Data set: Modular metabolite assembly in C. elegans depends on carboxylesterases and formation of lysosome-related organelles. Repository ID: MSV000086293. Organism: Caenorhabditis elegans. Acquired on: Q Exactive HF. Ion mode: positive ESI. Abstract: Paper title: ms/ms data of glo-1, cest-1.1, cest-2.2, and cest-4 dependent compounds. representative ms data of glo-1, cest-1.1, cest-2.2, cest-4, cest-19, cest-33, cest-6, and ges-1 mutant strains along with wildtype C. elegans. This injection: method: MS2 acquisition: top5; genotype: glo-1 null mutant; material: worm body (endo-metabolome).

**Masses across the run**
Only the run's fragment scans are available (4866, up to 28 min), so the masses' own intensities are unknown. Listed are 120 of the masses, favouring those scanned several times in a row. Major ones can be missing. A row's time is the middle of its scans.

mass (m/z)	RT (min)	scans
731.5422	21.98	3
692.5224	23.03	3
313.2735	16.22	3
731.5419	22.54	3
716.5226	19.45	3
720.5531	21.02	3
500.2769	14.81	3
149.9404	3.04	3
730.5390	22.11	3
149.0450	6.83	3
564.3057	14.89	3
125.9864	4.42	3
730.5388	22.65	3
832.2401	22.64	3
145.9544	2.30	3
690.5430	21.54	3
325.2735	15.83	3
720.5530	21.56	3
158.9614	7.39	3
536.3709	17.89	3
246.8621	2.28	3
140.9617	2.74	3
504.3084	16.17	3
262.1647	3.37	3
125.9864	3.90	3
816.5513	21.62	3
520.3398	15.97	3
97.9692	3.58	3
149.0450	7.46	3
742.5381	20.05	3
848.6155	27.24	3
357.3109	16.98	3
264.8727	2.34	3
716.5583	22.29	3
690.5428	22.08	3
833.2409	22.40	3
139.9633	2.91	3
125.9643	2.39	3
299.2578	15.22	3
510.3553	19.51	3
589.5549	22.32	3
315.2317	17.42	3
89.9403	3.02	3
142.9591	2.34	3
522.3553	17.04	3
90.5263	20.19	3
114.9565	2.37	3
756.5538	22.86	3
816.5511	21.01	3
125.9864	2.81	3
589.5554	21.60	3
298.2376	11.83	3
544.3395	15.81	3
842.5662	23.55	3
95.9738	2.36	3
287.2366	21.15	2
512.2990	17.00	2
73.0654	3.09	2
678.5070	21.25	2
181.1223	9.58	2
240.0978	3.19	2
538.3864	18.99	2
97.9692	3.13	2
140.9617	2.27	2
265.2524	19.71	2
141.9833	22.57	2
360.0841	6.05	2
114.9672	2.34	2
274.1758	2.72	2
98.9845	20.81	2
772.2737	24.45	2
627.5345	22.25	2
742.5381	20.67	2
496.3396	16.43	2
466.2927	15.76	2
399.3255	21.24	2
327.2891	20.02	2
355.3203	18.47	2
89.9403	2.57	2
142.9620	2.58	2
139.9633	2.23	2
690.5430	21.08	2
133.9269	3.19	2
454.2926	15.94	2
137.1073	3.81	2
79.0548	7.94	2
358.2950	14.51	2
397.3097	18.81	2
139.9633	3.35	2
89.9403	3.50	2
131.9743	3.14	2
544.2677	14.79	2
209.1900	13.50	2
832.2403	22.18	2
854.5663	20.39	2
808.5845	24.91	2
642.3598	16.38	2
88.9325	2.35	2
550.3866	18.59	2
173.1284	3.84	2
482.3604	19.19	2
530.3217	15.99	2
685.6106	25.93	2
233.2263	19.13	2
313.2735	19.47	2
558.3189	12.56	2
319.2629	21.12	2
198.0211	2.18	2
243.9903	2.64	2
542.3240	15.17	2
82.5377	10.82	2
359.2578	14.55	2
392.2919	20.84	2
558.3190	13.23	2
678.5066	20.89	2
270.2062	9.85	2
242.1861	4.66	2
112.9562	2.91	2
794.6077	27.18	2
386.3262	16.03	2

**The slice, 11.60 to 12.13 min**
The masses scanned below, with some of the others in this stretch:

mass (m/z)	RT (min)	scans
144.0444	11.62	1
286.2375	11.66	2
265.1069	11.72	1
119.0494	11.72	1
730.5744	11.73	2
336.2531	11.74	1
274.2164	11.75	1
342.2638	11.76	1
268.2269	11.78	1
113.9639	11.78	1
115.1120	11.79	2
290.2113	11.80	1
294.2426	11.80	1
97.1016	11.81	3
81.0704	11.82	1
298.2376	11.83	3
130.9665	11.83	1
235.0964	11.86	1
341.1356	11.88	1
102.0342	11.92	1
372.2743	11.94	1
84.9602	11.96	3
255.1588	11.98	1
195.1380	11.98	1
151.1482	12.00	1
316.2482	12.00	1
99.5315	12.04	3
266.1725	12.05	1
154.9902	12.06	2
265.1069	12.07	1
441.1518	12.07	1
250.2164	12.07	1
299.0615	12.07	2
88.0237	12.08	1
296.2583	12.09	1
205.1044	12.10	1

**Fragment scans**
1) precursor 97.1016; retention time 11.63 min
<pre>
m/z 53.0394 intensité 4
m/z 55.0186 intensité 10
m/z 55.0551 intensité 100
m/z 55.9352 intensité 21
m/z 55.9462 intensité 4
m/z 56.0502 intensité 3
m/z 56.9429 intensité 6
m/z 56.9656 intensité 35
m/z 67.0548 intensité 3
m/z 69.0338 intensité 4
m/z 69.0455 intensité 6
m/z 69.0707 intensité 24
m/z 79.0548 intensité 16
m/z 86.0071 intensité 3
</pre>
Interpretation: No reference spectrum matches. No formula scored well. Neutral losses: C2H4 to 69.0707, C3H6 to 55.0551. Small ions: 69.0707 C5H9+.

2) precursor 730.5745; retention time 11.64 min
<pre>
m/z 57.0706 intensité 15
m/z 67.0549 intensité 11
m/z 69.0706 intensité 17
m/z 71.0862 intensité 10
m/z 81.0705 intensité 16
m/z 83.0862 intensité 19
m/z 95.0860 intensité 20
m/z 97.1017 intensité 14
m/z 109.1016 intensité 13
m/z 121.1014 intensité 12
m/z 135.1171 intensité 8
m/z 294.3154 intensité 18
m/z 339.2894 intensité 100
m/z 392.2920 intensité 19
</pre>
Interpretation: Composition C41H81NO7P+; not identified further. Likely class: Glycerophospholipids.
Annotated peaks: 57.0706: C4H9+ | 67.0549: C5H7+ | 69.0706: C5H9+ | 71.0862: C5H11+ | 81.0705: C6H9+ | 83.0862: C6H11+ | 95.0860: C7H11+ | 97.1017: C7H13+ | 109.1016: C8H13+ | 121.1014: C9H13+ | 135.1171: C10H15+

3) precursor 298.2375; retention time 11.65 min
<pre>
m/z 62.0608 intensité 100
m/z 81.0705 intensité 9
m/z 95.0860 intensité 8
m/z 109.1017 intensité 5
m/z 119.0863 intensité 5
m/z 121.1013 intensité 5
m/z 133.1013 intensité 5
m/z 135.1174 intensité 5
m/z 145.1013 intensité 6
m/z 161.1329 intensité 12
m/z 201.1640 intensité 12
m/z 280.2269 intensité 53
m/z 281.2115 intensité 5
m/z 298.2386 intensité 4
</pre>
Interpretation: Tentatively the lipid NAE 15:2;O (C17H31NO3, [M+H]+).
Annotated peaks: 62.0608: C2H8NO+ | 81.0705: C6H9+ | 95.0860: C7H11+ | 109.1017: C8H13+ | 119.0863: C9H11+ | 121.1013: C9H13+ | 133.1013: C10H13+ | 135.1174: C10H15+ | 145.1013: C11H13+ | 161.1329: C12H17+ | 201.1640: C15H21+ | 281.2115: C17H29O3+ loss of NH3 | 298.2386: C17H32NO3+ precursor

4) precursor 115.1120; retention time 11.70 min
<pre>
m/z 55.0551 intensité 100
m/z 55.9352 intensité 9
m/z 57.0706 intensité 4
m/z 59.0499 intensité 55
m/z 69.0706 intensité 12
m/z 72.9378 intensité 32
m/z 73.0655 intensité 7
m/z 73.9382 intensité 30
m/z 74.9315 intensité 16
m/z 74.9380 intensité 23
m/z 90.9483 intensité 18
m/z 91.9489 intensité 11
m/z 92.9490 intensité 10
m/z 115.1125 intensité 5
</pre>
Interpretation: Ion C7H15O+, likely [M+H]+ of C7H14O; structure open.
Ranked candidates for C7H14O [M+H]+: 20% 5-Methyl-2-hexanone, CC(=O)CCC(C)C | 9% Heptanal, CCCCCCC=O | 6% 4-methyl-2-hexanone, CCC(C)CC(C)=O | 5% 3-Heptanone, CCCCC(=O)CC | 3% 5-Methylhexan-3-one, CCC(=O)CC(C)C | 57% other
Annotated peaks: 55.0551: C4H7+ loss of C3H8O | 57.0706: C4H9+ loss of C3H6O | 59.0499: C3H7O+ loss of C4H8 | 69.0706: C5H9+ loss of C2H6O | 73.0655: C4H9O+ loss of C3H6 | 115.1125: C7H15O+ precursor

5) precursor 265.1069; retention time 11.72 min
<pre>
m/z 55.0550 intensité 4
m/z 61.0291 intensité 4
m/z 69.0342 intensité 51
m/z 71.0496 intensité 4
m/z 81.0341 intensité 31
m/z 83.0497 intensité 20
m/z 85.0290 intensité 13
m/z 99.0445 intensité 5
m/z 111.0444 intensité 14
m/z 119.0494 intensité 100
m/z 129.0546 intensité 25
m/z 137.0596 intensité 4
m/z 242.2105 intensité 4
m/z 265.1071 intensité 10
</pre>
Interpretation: Composition C14H17O5+; not identified further. Likely class: Benzene and substituted derivatives.
Annotated peaks: 61.0291: C2H5O2+ | 69.0342: C4H5O+ | 81.0341: C5H5O+ | 83.0497: C5H7O+ | 85.0290: C4H5O2+ | 99.0445: C5H7O2+ | 111.0444: C6H7O2+ | 119.0494: C8H7O+ | 129.0546: C6H9O3+ | 137.0596: C8H9O2+ | 265.1071: C14H17O5+ precursor

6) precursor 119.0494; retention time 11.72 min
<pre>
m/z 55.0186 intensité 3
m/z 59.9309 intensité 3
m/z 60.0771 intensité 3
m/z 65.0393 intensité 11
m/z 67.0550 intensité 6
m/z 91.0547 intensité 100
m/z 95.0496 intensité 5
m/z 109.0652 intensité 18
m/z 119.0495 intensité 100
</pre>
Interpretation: Composition C8H7O+; not identified further.
Annotated peaks: 65.0393: C5H5+ loss of C3H2O | 91.0547: C7H7+ loss of CO | 119.0495: C8H7O+ precursor

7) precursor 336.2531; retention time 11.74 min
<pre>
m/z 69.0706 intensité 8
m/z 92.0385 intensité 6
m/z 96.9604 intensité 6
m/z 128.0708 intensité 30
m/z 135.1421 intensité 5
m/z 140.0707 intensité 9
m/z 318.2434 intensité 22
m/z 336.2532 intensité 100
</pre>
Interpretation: Ion C20H34NO3+, likely [M+H]+ of C20H33NO3; structure open.
Ranked candidates for C20H30O3 [M+NH4]+: 18% Steviol, C=C1CC23CCC4C(C)(C(=O)O)CCCC4(C)C2CCC1(O)C3 | 82% other
Annotated peaks: 69.0706: C5H9+ | 128.0708: C6H10NO2+ | 140.0707: C7H10NO2+ | 318.2434: C20H32NO2+ loss of H2O | 336.2532: C20H34NO3+ precursor

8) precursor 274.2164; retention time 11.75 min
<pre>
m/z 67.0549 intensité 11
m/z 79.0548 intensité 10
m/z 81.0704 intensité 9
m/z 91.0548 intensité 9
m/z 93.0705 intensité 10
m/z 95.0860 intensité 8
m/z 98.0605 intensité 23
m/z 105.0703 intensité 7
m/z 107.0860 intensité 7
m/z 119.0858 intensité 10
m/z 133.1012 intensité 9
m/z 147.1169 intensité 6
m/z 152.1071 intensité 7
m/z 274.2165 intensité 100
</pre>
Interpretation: Composition C18H28NO+; not identified further.
Annotated peaks: 67.0549: C5H7+ | 79.0548: C6H7+ | 81.0704: C6H9+ | 91.0548: C7H7+ | 93.0705: C7H9+ | 95.0860: C7H11+ | 98.0605: C5H8NO+ | 105.0703: C8H9+ | 107.0860: C8H11+ | 119.0858: C9H11+ | 133.1012: C10H13+ | 147.1169: C11H15+ | 152.1071: C9H14NO+ | 274.2165: C18H28NO+ precursor

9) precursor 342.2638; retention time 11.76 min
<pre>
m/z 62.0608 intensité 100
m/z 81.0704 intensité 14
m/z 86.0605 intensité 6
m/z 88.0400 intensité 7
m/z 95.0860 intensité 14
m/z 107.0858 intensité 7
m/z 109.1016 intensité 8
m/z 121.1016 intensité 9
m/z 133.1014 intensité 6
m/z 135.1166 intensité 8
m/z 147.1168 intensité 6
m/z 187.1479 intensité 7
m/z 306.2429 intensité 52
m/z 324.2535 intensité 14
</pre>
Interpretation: Composition C19H36NO4+; not identified further.
Annotated peaks: 62.0608: C2H8NO+ | 81.0704: C6H9+ | 86.0605: C4H8NO+ | 88.0400: C3H6NO2+ | 95.0860: C7H11+ | 107.0858: C8H11+ | 109.1016: C8H13+ | 121.1016: C9H13+ | 133.1014: C10H13+ | 135.1166: C10H15+ | 147.1168: C11H15+ | 187.1479: C14H19+

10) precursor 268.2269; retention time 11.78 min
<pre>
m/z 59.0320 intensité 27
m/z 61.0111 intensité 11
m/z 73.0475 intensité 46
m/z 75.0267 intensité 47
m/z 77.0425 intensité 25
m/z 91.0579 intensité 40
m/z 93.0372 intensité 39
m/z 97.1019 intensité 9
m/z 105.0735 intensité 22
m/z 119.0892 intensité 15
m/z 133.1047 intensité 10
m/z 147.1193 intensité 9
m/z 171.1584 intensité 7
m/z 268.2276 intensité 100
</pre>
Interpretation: Composition C16H30NO2+; not identified further. Another ion of the same compound would help confirm this. Much of the strong signal is not assigned to this ion.

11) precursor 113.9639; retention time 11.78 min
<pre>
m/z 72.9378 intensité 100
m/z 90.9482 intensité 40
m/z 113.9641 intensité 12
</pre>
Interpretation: Reads as iron adduct ion (FeC2H4NO+).

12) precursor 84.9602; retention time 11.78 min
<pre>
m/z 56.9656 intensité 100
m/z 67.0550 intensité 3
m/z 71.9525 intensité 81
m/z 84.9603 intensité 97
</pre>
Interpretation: Likely inorganic or metal-containing ion.

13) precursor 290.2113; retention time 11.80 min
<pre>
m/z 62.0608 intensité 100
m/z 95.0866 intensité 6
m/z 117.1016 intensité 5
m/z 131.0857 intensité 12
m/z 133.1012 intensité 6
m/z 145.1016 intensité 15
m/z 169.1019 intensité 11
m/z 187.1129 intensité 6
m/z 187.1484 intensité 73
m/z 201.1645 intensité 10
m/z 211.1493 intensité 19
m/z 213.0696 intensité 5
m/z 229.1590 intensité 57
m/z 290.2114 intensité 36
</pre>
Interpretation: Composition C18H28NO2+; not identified further.
Annotated peaks: 62.0608: C2H8NO+ | 95.0866: C7H11+ | 131.0857: C10H11+ | 133.1012: C10H13+ | 145.1016: C11H13+ | 187.1129: C13H15O+ | 187.1484: C14H19+ | 201.1645: C15H21+ loss of C3H7NO2 | 211.1493: C16H19+ | 229.1590: C16H21O+ loss of C2H7NO | 290.2114: C18H28NO2+ precursor

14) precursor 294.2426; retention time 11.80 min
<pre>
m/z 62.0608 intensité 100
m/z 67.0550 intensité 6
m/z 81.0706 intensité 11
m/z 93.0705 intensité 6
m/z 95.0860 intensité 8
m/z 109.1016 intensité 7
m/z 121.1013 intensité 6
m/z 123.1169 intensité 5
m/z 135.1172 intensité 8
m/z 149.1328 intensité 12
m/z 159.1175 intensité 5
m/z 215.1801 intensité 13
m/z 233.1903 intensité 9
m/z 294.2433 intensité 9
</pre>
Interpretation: Fragments are those of a N-acylethanolamine. Mass fits NAE 16:3, C18H31NO2, as [M+H]+.
Annotated peaks: 62.0608: C2H8NO+ | 67.0550: C5H7+ | 81.0706: C6H9+ | 93.0705: C7H9+ | 95.0860: C7H11+ | 109.1016: C8H13+ | 121.1013: C9H13+ | 123.1169: C9H15+ | 135.1172: C10H15+ | 149.1328: C11H17+ | 159.1175: C12H15+ | 215.1801: C16H23+ | 233.1903: C16H25O+ loss of C2H7NO | 294.2433: C18H32NO2+ precursor

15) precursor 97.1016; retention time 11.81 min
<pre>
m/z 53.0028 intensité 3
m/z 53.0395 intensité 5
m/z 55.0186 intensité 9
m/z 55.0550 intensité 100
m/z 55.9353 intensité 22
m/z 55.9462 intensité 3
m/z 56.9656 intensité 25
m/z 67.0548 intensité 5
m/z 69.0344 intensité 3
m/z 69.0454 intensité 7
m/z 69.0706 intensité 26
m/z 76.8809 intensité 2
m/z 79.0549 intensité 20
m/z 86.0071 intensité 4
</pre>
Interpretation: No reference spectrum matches. No formula scored well. Neutral losses: C2H4 to 69.0706, C3H6 to 55.0550. Small ions: 69.0706 C5H9+, 67.0548 C5H7+.

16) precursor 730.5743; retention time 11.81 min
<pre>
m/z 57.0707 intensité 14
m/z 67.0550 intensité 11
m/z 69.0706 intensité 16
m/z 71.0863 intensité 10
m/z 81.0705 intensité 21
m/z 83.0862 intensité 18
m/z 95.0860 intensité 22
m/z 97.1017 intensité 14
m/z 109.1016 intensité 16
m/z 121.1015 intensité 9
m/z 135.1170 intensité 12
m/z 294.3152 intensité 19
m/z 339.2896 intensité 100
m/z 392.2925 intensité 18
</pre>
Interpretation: Composition C41H81NO7P+; not identified further. Likely class: Glycerophospholipids.
Annotated peaks: 57.0707: C4H9+ | 67.0550: C5H7+ | 69.0706: C5H9+ | 71.0863: C5H11+ | 81.0705: C6H9+ | 83.0862: C6H11+ | 95.0860: C7H11+ | 97.1017: C7H13+ | 109.1016: C8H13+ | 121.1015: C9H13+ | 135.1170: C10H15+ | 392.2925: C24H40O4+•

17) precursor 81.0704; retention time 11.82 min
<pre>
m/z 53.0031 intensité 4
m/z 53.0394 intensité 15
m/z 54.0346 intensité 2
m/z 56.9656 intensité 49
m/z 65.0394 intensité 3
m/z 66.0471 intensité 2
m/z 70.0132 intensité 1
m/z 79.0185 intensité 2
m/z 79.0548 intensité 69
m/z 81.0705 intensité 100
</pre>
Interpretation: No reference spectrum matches. No formula scored well. Neutral losses: C2H4 to 53.0394. Small ions: 79.0548 C6H7+.

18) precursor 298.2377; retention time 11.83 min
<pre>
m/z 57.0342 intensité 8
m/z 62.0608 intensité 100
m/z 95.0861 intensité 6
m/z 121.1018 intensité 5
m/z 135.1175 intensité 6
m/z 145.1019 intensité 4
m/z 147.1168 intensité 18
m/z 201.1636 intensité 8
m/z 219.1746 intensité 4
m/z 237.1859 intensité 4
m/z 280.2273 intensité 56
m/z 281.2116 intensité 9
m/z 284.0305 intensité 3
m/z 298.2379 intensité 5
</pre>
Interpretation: Tentatively the lipid NAE 15:2;O (C17H31NO3, [M+H]+).
Annotated peaks: 57.0342: C3H5O+ | 62.0608: C2H8NO+ | 95.0861: C7H11+ | 121.1018: C9H13+ | 135.1175: C10H15+ | 145.1019: C11H13+ | 147.1168: C11H15+ | 280.2273: C17H30NO2+ loss of H2O | 281.2116: C17H29O3+ loss of NH3 | 298.2379: C17H32NO3+ precursor

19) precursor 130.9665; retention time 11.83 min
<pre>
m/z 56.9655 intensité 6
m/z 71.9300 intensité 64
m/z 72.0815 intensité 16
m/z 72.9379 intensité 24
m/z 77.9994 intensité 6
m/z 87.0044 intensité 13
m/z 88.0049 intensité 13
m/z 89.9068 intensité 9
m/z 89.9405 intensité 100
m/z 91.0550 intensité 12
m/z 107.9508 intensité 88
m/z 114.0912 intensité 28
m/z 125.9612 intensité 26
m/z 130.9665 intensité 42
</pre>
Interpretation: Likely inorganic or metal-containing ion.

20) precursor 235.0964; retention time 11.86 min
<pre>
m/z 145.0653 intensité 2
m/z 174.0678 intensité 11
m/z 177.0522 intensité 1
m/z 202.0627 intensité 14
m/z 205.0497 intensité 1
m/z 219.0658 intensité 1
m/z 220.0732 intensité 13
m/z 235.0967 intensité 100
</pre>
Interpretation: Composition C13H15O4+; not identified further.
Annotated peaks: 145.0653: C10H9O+ loss of C3H6O3 | 174.0678: C11H10O2+• | 202.0627: C12H10O3+• | 205.0497: C11H9O4+ loss of C2H6 | 219.0658: C12H11O4+ loss of CH4 | 220.0732: C12H12O4+• | 235.0967: C13H15O4+ precursor

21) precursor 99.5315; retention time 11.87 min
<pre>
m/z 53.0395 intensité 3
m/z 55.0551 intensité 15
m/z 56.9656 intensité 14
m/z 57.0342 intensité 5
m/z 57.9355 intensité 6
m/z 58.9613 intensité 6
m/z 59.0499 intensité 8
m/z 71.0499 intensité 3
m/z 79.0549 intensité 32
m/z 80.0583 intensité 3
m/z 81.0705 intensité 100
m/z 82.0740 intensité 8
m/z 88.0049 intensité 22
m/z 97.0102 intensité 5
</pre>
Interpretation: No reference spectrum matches. No formula scored well.

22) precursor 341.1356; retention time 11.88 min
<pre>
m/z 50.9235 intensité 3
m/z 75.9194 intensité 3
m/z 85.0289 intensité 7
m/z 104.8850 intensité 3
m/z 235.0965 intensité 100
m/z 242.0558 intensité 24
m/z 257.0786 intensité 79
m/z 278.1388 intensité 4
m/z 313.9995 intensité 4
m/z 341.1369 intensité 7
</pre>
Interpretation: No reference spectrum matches. No formula scored well. Small ions: 85.0289 C4H5O2+.

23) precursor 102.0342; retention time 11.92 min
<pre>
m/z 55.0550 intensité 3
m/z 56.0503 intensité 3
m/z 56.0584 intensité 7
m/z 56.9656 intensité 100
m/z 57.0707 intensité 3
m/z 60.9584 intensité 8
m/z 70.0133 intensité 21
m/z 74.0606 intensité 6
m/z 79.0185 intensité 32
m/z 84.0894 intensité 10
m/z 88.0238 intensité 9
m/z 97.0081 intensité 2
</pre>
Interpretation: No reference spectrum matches. No formula scored well.

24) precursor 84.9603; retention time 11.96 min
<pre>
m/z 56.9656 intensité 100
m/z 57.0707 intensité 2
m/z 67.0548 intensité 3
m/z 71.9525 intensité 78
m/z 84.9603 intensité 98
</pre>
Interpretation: Likely inorganic or metal-containing ion.

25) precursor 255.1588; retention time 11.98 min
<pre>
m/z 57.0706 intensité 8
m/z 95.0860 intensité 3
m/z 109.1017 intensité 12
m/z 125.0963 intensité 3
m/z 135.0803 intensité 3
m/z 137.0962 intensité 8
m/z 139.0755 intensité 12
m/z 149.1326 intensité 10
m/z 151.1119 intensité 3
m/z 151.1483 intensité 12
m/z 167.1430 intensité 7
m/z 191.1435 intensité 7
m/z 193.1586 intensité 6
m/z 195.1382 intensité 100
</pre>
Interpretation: Composition C14H23O4+; not identified further.
Annotated peaks: 57.0706: C4H9+ | 109.1017: C8H13+ | 137.0962: C9H13O+ | 139.0755: C8H11O2+ | 149.1326: C11H17+ | 151.1483: C11H19+ | 167.1430: C11H19O+ loss of C3H4O3 | 191.1435: C13H19O+ loss of CH2O2 + H2O | 193.1586: C13H21O+ loss of CH2O3 | 195.1382: C12H19O2+ loss of C2H4O2

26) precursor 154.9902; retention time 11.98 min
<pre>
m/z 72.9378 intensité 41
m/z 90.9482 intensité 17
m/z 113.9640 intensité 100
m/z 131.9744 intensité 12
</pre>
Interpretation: Likely inorganic or metal-containing ion.

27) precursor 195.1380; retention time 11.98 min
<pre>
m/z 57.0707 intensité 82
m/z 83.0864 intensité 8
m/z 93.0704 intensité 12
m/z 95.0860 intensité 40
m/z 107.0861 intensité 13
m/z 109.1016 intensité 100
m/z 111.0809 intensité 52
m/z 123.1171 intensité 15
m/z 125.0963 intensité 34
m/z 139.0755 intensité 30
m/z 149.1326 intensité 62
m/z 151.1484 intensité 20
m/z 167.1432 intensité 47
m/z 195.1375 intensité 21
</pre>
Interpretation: Composition C12H19O2+; not identified further.
Annotated peaks: 57.0707: C4H9+ | 83.0864: C6H11+ | 93.0704: C7H9+ | 95.0860: C7H11+ | 107.0861: C8H11+ loss of C4H8O2 | 109.1016: C8H13+ loss of C4H6O2 | 111.0809: C7H11O+ loss of C5H8O | 123.1171: C9H15+ loss of C3H4O2 | 125.0963: C8H13O+ loss of C4H6O | 139.0755: C8H11O2+ loss of C4H8 | 149.1326: C11H17+ loss of CH2O2 | 151.1484: C11H19+ loss of CO2 | 167.1432: C11H19O+ loss of CO | 195.1375: C12H19O2+ precursor

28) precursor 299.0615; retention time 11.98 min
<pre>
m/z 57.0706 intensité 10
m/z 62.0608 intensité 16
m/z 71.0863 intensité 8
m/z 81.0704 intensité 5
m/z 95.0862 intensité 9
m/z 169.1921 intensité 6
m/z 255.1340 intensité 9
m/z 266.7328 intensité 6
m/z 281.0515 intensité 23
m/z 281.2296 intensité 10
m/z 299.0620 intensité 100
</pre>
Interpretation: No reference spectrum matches. No formula scored well. Neutral losses: H2O to 281.0515. Small ions: 95.0862 C7H11+, 81.0704 C6H9+, 71.0863 C5H11+, 62.0608 C2H8NO+, 57.0706 C4H9+.

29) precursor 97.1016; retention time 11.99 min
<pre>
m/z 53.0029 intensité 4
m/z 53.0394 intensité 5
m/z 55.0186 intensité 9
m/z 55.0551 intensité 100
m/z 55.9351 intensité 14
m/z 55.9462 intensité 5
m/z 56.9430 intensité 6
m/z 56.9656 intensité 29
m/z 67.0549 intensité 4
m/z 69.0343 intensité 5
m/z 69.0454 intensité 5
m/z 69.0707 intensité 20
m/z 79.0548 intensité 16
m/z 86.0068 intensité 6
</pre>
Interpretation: Best ion formula, uncertain: C7H13+. Another ion of the same compound would help confirm this.
Annotated peaks: 53.0394: C4H5+ loss of C3H8 | 55.0551: C4H7+ loss of C3H6 | 67.0549: C5H7+ loss of C2H6 | 69.0707: C5H9+ loss of C2H4

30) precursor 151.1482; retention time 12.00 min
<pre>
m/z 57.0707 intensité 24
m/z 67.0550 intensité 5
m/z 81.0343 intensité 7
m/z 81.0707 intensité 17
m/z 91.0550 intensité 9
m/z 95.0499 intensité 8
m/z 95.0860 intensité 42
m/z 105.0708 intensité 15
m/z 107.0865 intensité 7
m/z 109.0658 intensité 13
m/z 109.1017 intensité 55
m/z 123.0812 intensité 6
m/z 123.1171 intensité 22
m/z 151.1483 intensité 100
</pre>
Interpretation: Composition C11H19+; not identified further.
Annotated peaks: 57.0707: C4H9+ loss of C7H10 | 67.0550: C5H7+ loss of C6H12 | 81.0707: C6H9+ loss of C5H10 | 95.0860: C7H11+ loss of C4H8 | 107.0865: C8H11+ loss of C3H8 | 109.1017: C8H13+ loss of C3H6 | 123.1171: C9H15+ loss of C2H4 | 151.1483: C11H19+ precursor

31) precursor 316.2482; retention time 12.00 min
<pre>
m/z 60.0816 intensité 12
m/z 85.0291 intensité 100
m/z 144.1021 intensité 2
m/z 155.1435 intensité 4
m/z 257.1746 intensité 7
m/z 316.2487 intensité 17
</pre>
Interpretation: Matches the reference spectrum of CAR 10:0: C17H33NO4, ion [M+H]+. Belongs to acylcarnitine.
Annotated peaks: 60.0816: C3H10N+ | 85.0291: C4H5O2+ | 144.1021: C7H14NO2+ | 155.1435: C10H19O+ | 316.2487: C17H34NO4+ precursor

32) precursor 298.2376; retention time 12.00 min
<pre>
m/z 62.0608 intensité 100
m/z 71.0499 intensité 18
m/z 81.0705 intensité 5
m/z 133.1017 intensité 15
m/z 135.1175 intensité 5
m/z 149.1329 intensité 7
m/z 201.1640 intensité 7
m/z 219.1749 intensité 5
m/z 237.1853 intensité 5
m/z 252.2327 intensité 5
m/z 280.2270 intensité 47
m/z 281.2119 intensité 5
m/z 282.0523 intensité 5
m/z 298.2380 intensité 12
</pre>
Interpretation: Tentatively the lipid NAE 15:2;O (C17H31NO3, [M+H]+).
Annotated peaks: 62.0608: C2H8NO+ | 71.0499: C4H7O+ | 81.0705: C6H9+ | 133.1017: C10H13+ | 135.1175: C10H15+ | 149.1329: C11H17+ | 201.1640: C15H21+ | 219.1749: C15H23O+ | 237.1853: C15H25O2+ loss of C2H7NO | 252.2327: C16H30NO+ loss of CH2O2 | 281.2119: C17H29O3+ loss of NH3 | 298.2380: C17H32NO3+ precursor

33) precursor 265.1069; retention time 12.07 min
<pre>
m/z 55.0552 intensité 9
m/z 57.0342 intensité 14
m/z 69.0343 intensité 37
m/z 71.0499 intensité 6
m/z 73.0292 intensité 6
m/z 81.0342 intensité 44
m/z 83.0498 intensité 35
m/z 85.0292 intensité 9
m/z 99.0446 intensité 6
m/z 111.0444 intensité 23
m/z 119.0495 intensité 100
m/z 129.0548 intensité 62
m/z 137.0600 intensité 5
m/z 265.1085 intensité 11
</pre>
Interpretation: Composition C14H17O5+; not identified further. Likely class: Benzene and substituted derivatives.
Annotated peaks: 55.0552: C4H7+ | 57.0342: C3H5O+ | 69.0343: C4H5O+ | 71.0499: C4H7O+ | 73.0292: C3H5O2+ | 81.0342: C5H5O+ | 83.0498: C5H7O+ | 85.0292: C4H5O2+ | 99.0446: C5H7O2+ | 111.0444: C6H7O2+ | 119.0495: C8H7O+ | 129.0548: C6H9O3+ | 137.0600: C8H9O2+ | 265.1085: C14H17O5+ precursor

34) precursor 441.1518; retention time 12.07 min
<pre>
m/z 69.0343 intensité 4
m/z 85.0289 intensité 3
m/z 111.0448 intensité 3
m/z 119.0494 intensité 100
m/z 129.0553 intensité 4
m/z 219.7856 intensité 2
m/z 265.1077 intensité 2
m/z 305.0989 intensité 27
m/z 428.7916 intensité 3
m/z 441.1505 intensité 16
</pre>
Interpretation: Ion C22H26NaO8+, likely [M+Na]+ of C22H26O8; structure open. Likely class: Benzene and substituted derivatives.
Annotated peaks: 119.0494: C8H7O+ | 129.0553: C6H9O3+ | 441.1505: C22H26NaO8+ precursor

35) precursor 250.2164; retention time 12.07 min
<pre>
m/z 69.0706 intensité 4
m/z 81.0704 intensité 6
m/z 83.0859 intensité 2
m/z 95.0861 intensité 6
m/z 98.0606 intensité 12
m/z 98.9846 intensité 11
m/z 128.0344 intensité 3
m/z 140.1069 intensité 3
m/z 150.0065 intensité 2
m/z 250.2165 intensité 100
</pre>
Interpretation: Composition C16H28NO+; not identified further.
Annotated peaks: 69.0706: C5H9+ | 81.0704: C6H9+ | 83.0859: C6H11+ | 95.0861: C7H11+ | 98.0606: C5H8NO+ | 140.1069: C8H14NO+ | 250.2165: C16H28NO+ precursor

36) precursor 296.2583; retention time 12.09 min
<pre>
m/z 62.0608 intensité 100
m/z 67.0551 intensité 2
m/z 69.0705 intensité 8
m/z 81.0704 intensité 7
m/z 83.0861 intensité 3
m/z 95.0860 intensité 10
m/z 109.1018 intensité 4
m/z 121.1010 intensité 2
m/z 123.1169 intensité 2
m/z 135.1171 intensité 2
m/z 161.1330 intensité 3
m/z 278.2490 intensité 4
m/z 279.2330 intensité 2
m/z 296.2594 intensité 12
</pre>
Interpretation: Level 3: NAE 16:2 | C18H33NO2 | [M+H]+.
Annotated peaks: 62.0608: C2H8NO+ | 69.0705: C5H9+ | 81.0704: C6H9+ | 95.0860: C7H11+ | 296.2594: C18H34NO2+ precursor

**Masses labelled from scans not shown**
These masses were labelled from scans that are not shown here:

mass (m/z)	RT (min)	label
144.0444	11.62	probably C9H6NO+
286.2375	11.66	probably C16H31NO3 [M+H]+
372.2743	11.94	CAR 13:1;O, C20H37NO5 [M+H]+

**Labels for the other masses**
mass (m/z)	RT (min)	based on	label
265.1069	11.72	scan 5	C14H17O5+
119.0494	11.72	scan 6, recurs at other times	C8H7O+ (perhaps background, or a peak's tail)
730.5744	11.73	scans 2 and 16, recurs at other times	C41H81NO7P+ (perhaps background, or a peak's tail)
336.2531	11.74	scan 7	probably C20H33NO3 [M+H]+
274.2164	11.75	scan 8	C18H28NO+
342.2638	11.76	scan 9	C19H36NO4+
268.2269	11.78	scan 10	probably C16H30NO2+ (the spectrum may be mixed)
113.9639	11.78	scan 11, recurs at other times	probably an iron adduct ion (perhaps background, or a peak's tail)
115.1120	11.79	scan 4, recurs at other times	probably C7H14O [M+H]+ (perhaps background, or a peak's tail)
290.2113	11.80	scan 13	C18H28NO2+
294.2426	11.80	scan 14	NAE 16:3, C18H31NO2 [M+H]+
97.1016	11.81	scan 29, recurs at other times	tentatively C7H13+ (perhaps background, or a peak's tail)
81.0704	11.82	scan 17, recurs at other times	no label (perhaps background, or a peak's tail)
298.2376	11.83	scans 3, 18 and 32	tentatively NAE 15:2;O, C17H31NO3 [M+H]+
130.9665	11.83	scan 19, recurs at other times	probably an inorganic or metal-containing ion (perhaps background, or a peak's tail)
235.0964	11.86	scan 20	C13H15O4+
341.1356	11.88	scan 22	no label
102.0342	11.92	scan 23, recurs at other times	no label (perhaps background, or a peak's tail)
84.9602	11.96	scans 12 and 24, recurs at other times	probably an inorganic or metal-containing ion (perhaps background, or a peak's tail)
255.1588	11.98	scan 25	C14H23O4+
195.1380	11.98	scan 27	C12H19O2+
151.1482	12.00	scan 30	C11H19+
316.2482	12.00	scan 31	putatively CAR 10:0, C17H33NO4 [M+H]+
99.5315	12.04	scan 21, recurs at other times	no label (perhaps background, or a peak's tail)
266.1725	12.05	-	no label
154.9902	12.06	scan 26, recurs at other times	probably an inorganic or metal-containing ion (perhaps background, or a peak's tail)
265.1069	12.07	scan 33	C14H17O5+
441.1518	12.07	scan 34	probably C22H26O8 [M+Na]+
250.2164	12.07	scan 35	C16H28NO+
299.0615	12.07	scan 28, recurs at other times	no label (perhaps background, or a peak's tail)
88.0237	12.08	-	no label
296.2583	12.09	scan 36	NAE 16:2, C18H33NO2 [M+H]+
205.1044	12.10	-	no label